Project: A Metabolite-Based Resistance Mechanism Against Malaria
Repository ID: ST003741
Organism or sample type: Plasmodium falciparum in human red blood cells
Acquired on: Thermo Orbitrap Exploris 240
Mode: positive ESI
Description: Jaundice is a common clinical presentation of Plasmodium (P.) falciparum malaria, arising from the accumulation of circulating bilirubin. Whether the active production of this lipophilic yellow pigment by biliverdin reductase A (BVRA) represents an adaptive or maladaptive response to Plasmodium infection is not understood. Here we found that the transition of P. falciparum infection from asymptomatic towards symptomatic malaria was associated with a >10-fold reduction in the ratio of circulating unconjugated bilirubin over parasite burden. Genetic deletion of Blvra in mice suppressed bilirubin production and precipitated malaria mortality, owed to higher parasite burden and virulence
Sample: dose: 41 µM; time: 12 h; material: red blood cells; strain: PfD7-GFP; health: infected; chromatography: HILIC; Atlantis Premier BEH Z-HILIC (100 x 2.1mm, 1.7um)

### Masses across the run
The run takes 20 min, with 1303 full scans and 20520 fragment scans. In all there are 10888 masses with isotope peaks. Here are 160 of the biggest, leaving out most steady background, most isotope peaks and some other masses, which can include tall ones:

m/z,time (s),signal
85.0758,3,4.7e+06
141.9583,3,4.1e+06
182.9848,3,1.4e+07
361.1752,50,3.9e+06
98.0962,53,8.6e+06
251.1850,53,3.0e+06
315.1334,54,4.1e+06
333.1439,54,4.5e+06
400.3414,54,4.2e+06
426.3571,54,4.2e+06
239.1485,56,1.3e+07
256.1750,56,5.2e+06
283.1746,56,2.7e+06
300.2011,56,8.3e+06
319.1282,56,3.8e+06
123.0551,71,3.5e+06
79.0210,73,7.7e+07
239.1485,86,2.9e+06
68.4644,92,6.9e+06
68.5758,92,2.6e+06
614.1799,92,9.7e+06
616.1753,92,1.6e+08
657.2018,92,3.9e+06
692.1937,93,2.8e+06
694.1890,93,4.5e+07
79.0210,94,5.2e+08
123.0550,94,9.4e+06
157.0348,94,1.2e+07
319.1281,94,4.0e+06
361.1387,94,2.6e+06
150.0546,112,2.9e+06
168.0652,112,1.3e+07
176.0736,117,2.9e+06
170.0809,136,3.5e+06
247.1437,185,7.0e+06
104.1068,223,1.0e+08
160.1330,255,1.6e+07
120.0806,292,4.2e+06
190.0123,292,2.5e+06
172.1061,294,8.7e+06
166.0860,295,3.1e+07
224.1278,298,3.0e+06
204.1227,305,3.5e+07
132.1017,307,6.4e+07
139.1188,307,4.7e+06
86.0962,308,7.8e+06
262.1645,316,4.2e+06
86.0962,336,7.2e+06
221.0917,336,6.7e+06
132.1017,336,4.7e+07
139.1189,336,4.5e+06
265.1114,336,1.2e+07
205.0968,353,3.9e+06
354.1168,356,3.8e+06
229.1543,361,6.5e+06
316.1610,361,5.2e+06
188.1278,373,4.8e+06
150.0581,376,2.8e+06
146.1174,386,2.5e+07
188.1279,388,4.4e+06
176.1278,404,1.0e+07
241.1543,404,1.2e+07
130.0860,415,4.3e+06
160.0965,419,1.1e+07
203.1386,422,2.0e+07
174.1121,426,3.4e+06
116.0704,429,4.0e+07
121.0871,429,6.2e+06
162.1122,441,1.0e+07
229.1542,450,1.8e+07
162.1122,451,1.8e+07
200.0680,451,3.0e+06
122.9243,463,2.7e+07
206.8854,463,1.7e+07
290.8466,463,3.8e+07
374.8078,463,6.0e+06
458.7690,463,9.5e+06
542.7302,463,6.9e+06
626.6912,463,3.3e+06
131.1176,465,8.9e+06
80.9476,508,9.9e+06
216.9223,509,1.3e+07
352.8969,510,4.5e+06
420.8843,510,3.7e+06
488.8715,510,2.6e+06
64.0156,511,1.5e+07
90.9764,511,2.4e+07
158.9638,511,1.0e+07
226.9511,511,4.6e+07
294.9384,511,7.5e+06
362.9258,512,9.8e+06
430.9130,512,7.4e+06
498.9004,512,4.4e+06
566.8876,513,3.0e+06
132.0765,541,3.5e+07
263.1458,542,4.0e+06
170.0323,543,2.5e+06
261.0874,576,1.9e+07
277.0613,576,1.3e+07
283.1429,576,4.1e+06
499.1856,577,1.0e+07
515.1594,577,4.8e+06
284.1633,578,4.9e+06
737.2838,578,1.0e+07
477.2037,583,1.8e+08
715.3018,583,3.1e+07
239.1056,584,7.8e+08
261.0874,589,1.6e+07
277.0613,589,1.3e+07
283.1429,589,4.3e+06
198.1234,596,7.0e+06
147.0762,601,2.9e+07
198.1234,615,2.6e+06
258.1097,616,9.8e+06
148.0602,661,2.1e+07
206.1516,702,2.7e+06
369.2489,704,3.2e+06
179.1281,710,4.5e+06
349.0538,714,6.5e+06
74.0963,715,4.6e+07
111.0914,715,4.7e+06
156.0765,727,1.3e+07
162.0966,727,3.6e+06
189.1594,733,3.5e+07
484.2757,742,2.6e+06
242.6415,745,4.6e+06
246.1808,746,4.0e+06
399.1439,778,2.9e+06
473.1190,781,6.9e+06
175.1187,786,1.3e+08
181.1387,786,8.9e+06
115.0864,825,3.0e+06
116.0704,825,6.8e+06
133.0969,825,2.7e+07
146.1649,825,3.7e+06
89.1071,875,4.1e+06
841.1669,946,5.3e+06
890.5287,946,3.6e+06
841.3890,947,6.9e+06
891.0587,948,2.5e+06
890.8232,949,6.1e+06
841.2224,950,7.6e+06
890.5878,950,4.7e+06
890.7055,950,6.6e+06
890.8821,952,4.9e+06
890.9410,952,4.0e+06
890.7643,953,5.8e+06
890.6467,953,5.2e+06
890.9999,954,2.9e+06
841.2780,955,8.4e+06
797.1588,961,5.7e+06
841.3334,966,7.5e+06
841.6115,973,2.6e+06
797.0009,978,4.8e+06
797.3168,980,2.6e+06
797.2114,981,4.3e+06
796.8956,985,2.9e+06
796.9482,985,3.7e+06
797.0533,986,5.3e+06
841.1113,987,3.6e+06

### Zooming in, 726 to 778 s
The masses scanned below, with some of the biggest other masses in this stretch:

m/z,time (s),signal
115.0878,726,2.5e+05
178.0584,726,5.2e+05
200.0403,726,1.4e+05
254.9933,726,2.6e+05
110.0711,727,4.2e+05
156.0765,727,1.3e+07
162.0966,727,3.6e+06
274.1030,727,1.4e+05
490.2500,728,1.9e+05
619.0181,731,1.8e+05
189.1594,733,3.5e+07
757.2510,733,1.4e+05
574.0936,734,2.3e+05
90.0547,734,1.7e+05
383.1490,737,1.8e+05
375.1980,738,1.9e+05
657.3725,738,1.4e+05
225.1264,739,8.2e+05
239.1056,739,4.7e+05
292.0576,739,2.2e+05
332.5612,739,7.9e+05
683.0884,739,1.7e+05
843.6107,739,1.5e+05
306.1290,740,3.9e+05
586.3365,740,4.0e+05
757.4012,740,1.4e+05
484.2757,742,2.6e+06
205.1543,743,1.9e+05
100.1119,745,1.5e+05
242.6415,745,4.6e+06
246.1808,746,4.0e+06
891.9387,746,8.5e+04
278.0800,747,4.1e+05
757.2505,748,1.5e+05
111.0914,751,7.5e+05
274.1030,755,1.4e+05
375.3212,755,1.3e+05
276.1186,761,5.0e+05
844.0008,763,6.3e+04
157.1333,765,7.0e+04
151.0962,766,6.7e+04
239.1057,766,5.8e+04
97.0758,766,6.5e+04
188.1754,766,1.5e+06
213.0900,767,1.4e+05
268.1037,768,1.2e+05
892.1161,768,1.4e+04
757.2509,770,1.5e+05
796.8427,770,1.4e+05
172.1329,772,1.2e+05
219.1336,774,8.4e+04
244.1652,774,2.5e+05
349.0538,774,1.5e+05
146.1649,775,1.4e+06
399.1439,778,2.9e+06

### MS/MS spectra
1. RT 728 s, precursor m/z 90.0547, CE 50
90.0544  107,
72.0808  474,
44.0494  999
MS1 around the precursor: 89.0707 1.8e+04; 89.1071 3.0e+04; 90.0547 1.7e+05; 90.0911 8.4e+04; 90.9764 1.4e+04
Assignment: [M+H]+ of C3H7NO2; best candidate, uncertain: Alanine, CC(N)C(=O)O. Class: Carboxylic acids and derivatives.
Ranked candidates for C3H7NO2 [M+H]+: Alanine, CC(N)C(=O)O: 50%; Sarcosine, CNCC(=O)O: 13%; none of these: 37%
Annotated peaks: m/z 90.0544 C3H8NO2+ (precursor); m/z 44.0494 C2H6N+ loss of CH2O2

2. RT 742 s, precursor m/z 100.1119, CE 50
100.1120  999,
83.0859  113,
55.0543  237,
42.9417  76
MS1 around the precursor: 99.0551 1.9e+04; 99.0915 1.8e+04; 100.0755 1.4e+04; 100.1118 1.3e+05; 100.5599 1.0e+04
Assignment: Composition C6H14N+; not identified further.
Annotated peaks: m/z 100.1120 C6H14N+ (precursor); m/z 83.0859 C6H11+ loss of NH3; m/z 55.0543 C4H7+ loss of C2H7N

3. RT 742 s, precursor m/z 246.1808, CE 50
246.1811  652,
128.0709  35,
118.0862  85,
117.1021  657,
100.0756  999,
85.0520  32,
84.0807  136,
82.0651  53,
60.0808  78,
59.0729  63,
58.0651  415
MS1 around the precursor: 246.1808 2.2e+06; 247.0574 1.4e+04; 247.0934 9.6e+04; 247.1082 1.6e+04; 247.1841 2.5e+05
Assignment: Composition C11H24N3O3+; not identified further. Class: Carboxylic acids and derivatives.
Ranked candidates for C11H24N3O3 [M]+: C[N+](C)(C)CC(=O)NCCCCC(N)C(=O)O: 22%; C[N+](C)(C)CC(=O)NC(CCCCN)C(=O)O (in silico): 12%; none of these: 66%
Annotated peaks: m/z 246.1811 C11H24N3O3+ (precursor); m/z 118.0862 C5H12NO2+ loss of C6H12N2O; m/z 117.1021 C5H13N2O+ loss of C6H11NO2; m/z 100.0756 C5H10NO+ loss of C6H14N2O2; m/z 84.0807 C5H10N+ loss of C6H14N2O3; m/z 82.0651 C5H8N+ loss of C6H16N2O3; m/z 60.0808 C3H10N+ loss of C8H14N2O3; m/z 58.0651 C3H8N+ loss of C8H16N2O3

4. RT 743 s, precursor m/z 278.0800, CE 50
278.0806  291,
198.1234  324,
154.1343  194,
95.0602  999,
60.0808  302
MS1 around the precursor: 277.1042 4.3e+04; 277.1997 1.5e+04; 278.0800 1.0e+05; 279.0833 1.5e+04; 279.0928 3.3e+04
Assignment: Ion C9H16N3O5S+, likely [M]+ of C9H16N3O5S; structure open. Class: Carboxylic acids and derivatives.
Ranked candidates: C[N+](C)(C)C(Cc1cnc(S(=O)(=O)O)[nH]1)C(=O)[O-] as [M]+: 15%; C[N+](C)(C)C(Cc1cn(S(=O)(=O)O)cn1)C(=O)O as [M]+ (in silico): 9%; none of these: 76%
Annotated peaks: m/z 278.0806 C9H16N3O5S+ (precursor); m/z 198.1234 C9H16N3O2+ loss of SO3; m/z 154.1343 C8H16N3+ loss of CO5S; m/z 95.0602 C5H7N2+ loss of C4H9NO5S; m/z 60.0808 C3H10N+

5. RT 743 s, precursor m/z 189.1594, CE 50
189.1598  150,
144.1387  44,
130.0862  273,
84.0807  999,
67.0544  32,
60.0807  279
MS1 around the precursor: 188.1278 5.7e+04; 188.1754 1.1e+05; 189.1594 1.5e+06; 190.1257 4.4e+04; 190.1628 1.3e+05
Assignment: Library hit: Nepsilon,nepsilon,nepsilon-trimethyllysine; C9H20N2O2; [M+H]+; C[N+](C)(C)CCCCC(N)C(=O)[O-]. Compound class: Carboxylic acids and derivatives.
Annotated peaks: m/z 189.1598 C9H21N2O2+ (precursor); m/z 144.1387 C8H18NO+ loss of CH3NO; m/z 130.0862 C6H12NO2+ loss of C3H9N; m/z 84.0807 C5H10N+ loss of C4H11NO2; m/z 67.0544 C5H7+; m/z 60.0807 C3H10N+ protonated trimethylamine

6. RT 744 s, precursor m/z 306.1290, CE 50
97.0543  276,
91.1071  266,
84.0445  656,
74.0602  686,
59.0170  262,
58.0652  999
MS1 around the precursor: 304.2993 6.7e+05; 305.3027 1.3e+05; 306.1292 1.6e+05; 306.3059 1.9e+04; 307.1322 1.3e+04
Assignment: Ion C11H20N3O7+, likely [M+H]+ of C11H19N3O7; structure open.
Annotated peaks: m/z 84.0445 C4H6NO+; m/z 74.0602 C3H8NO+; m/z 58.0652 C3H8N+

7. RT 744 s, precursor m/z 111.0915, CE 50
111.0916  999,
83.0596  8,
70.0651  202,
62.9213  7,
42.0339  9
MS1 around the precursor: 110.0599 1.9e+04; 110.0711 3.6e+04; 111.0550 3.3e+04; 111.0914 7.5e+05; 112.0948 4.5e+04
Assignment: Composition C6H11N2+; not identified further.
Annotated peaks: m/z 111.0916 C6H11N2+ (precursor); m/z 83.0596 C4H7N2+ loss of C2H4; m/z 70.0651 C4H8N+ loss of C2H3N; m/z 42.0339 C2H4N+ loss of C4H7N

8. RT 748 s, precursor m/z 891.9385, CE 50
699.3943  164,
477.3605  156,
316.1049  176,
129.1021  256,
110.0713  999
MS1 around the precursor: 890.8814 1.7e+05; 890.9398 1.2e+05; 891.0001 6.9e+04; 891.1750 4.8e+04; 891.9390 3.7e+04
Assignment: Low-mass fragments fit 129.1021 C6H13N2O+, 110.0713 C5H8N3+. Commonly read as 110.0713 (histidine immonium), though other structures fit. No formula scored well. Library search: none. The spectrum may be mixed.

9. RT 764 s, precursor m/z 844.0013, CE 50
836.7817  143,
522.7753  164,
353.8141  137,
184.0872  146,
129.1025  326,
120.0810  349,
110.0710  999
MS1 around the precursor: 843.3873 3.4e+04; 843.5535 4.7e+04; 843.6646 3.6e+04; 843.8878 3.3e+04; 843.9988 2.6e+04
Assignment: Low-mass fragments fit 129.1025 C6H13N2O+, 120.0810 C8H10N+, 110.0710 C5H8N3+. Commonly read as 120.0810 (phenylalanine immonium), 110.0710 (histidine immonium), though other structures fit. No formula scored well. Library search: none. The spectrum may be mixed.

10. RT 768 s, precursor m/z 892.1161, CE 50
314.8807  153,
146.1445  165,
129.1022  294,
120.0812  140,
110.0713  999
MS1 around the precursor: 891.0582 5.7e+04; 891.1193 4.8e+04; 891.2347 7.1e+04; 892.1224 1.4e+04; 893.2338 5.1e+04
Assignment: Low-mass fragments fit 129.1022 C6H13N2O+, 110.0713 C5H8N3+. Commonly read as 110.0713 (histidine immonium), though other structures fit. No formula scored well. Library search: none. The spectrum may be mixed.

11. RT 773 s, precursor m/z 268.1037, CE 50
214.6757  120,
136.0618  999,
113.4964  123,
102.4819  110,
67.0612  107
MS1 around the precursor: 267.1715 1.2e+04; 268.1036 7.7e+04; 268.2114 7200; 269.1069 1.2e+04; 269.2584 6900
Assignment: Composition C10H14N5O4+; not identified further. This scan alone may not settle the call.
Ranked candidates for C10H13N5O4 [M+H]+: 2-(hydroxymethyl)-5-(2-imino-1H-purin-9-yl)oxolane-3,4-diol, N=c1nc2c(c[nH]1)ncn2C1OC(CO)C(O)C1O: 14%; Adenosine, Nc1ncnc2c1ncn2C1OC(CO)C(O)C1O: 5%; 2-(6-aminopurin-9-yl)oxane-3,4,5-triol, Nc1ncnc2c1ncn2C1OCC(O)C(O)C1O: 4%; none of these: 77%
Annotated peaks: m/z 136.0618 C5H6N5+ loss of C5H8O4

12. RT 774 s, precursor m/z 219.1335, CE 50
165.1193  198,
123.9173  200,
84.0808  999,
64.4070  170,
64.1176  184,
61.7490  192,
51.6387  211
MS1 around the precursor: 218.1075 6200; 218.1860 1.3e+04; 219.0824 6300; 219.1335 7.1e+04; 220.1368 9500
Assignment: Composition C9H19N2O4+; not identified further. Much of the strong signal is not assigned to this ion.

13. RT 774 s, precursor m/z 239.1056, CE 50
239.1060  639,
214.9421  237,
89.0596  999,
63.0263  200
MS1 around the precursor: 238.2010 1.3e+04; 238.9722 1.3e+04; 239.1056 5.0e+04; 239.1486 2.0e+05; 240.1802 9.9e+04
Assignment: Tentative composition C8H19N2O4S+. The spectrum may be mixed.
Ranked candidates for C8H18N2O4S [M+H]+: 4-(2-Hydroxyethyl)-1-piperazineethanesulfonic acid, O=S(=O)(O)CCN1CCN(CCO)CC1: 14%; none of these: 86%
Annotated peaks: m/z 239.1060 C8H19N2O4S+ (precursor); m/z 89.0596 C4H9O2+ loss of C4H10N2O2S; m/z 63.0263 C2H7S+ loss of C6H12N2O4

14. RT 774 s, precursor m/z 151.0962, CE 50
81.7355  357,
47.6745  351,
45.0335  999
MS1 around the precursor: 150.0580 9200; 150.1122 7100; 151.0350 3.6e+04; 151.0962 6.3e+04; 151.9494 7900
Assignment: Composition C6H15O4+; not identified further. This scan alone may not settle the call.
Ranked candidates for C6H14O4 [M+H]+: Triethylene glycol, OCCOCCOCCO: 11%; 2,4-dimethoxybutane-1,3-diol, COCC(O)C(CO)OC: 4%; none of these: 85%
Annotated peaks: m/z 45.0335 C2H5O+ loss of C4H10O3

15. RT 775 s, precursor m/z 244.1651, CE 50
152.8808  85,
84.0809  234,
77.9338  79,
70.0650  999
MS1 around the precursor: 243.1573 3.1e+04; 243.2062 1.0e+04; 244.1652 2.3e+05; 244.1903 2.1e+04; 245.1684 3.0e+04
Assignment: Composition C11H22N3O3+; not identified further. Class: Carboxylic acids and derivatives.
Ranked candidates for C11H21N3O3 [M+H]+: prolyllysine, NCCCCC(NC(=O)C1CCCN1)C(=O)O: 28%; N6-Prolyl-Lysine, NC(CCCCNC(=O)C1CCCN1)C(=O)O: 5%; none of these: 67%
Annotated peaks: m/z 84.0809 C5H10N+ loss of C6H12N2O3; m/z 70.0650 C4H8N+ loss of C7H14N2O3

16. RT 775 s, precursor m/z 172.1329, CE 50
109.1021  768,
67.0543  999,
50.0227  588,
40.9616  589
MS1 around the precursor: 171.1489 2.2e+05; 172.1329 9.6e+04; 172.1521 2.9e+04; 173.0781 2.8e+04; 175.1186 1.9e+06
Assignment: Ion C9H18NO2+, likely [M+H]+ of C9H17NO2; structure open.
Ranked candidates for C9H17NO2 [M+H]+: 1-Amino-4-ethylcyclohexanecarboxylic acid, CCC1CCC(N)(C(=O)O)CC1: 29%; gabapentin, NCC1(CC(=O)O)CCCCC1: 4%; none of these: 67%
Annotated peaks: m/z 67.0543 C5H7+ loss of C4H11NO2

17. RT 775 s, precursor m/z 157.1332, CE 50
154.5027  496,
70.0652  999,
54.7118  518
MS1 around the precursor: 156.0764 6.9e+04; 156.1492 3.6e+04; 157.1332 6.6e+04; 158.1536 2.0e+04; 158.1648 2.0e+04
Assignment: Composition C8H17N2O+; not identified further. This scan alone may not settle the call. Much of the strong signal is not assigned to this ion.

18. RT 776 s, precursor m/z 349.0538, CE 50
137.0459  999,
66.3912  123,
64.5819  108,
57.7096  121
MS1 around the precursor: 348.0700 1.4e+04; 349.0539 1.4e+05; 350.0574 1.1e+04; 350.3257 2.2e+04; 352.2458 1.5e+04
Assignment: Tentatively Inosine-5'-monophosphate, O=c1nc[nH]c2c1ncn2C1OC(COP(=O)(O)O)C(O)C1O or a related isomer (C10H13N4O8P, [M+H]+). This scan alone may not settle the call.
Ranked candidates for C10H13N4O8P [M+H]+: Inosine-5'-monophosphate, O=c1nc[nH]c2c1ncn2C1OC(COP(=O)(O)O)C(O)C1O: 44%; O=P(O)(O)OCC1OC(n2cnc3nc(O)ncc32)C(O)C1O: 4%; Inosine 2'-phosphate, O=c1nc[nH]c2c1ncn2C1OC(CO)C(O)C1OP(=O)(O)O: 3%; none of these: 49%
Annotated peaks: m/z 137.0459 C5H5N4O+

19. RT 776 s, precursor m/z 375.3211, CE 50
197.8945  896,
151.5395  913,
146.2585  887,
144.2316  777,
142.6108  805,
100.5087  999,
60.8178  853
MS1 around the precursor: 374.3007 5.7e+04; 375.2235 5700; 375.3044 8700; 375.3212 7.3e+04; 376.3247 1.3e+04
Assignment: Tentative composition C20H43N2O4+. This scan alone may not settle the call. Much of the strong signal is not assigned to this ion.

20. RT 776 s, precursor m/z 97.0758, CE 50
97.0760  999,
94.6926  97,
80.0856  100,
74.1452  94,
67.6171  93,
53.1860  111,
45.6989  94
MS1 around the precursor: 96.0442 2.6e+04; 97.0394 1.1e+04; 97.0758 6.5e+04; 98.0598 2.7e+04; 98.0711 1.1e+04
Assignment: Tentative composition C5H9N2+. This scan alone may not settle the call.

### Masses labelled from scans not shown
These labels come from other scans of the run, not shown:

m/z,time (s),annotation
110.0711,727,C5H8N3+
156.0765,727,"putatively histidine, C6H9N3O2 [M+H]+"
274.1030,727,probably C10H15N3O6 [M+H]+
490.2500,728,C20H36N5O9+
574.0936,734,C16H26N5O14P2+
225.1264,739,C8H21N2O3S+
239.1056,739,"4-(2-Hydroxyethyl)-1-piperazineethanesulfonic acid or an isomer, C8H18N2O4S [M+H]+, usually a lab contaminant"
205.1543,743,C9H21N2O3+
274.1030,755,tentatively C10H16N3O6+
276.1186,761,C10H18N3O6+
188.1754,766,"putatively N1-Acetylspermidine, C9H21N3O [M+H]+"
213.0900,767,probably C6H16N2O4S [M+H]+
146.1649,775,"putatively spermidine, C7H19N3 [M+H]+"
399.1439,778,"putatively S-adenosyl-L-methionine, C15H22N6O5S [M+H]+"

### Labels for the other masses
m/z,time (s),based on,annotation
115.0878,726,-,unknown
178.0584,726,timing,probably [M+Na]+ of the molecule that gives 156.0765 (putatively histidine)
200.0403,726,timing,probably [M+2Na-H]+ of the molecule that gives 156.0765 (putatively histidine)
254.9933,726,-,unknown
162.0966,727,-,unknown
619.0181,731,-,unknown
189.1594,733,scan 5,"putatively Nepsilon,nepsilon,nepsilon-trimethyllysine, C9H20N2O2 [M+H]+"
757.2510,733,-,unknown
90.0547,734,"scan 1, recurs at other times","tentatively Alanine, C3H7NO2 [M+H]+ (perhaps background, or a peak's tail)"
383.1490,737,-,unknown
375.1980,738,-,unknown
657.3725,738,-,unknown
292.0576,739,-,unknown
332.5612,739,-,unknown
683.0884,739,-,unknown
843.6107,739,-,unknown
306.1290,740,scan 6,probably C11H19N3O7 [M+H]+
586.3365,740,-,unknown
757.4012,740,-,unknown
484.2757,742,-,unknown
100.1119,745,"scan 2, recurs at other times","C6H14N+ (perhaps background, or a peak's tail)"
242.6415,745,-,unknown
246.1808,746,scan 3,C11H24N3O3+
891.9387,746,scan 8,unknown
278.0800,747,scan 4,probably C9H16N3O5S [M]+
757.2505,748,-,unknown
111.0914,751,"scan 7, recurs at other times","C6H11N2+ (perhaps background, or a peak's tail)"
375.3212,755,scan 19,tentatively C20H43N2O4+ (the spectrum may be mixed)
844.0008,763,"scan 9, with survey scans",probably an isotope peak of 843.4993
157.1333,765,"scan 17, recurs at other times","probably C8H17N2O+ (the spectrum may be mixed) (perhaps background, or a peak's tail)"
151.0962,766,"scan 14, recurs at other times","probably C6H15O4+ (perhaps background, or a peak's tail)"
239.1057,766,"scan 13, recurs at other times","tentatively C8H19N2O4S+ (the spectrum may be mixed) (perhaps background, or a peak's tail)"
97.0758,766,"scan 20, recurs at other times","tentatively C5H9N2+ (perhaps background, or a peak's tail)"
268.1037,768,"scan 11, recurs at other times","probably C10H14N5O4+ (perhaps background, or a peak's tail)"
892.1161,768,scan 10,unknown
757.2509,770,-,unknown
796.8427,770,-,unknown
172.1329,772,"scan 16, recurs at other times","probably C9H17NO2 [M+H]+ (perhaps background, or a peak's tail)"
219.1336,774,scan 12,probably C9H19N2O4+ (the spectrum may be mixed)
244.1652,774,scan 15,C11H22N3O3+
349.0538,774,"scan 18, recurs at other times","tentatively Inosine-5'-monophosphate or an isomer, C10H13N4O8P [M+H]+ (perhaps background, or a peak's tail)"

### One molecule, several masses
- At 727 s, 3 masses probably come from one molecule, putatively histidine (C6H9N3O2): 156.0765 [M+H]+, 178.0584 [M+Na]+ and 200.0403 [M+2Na-H]+.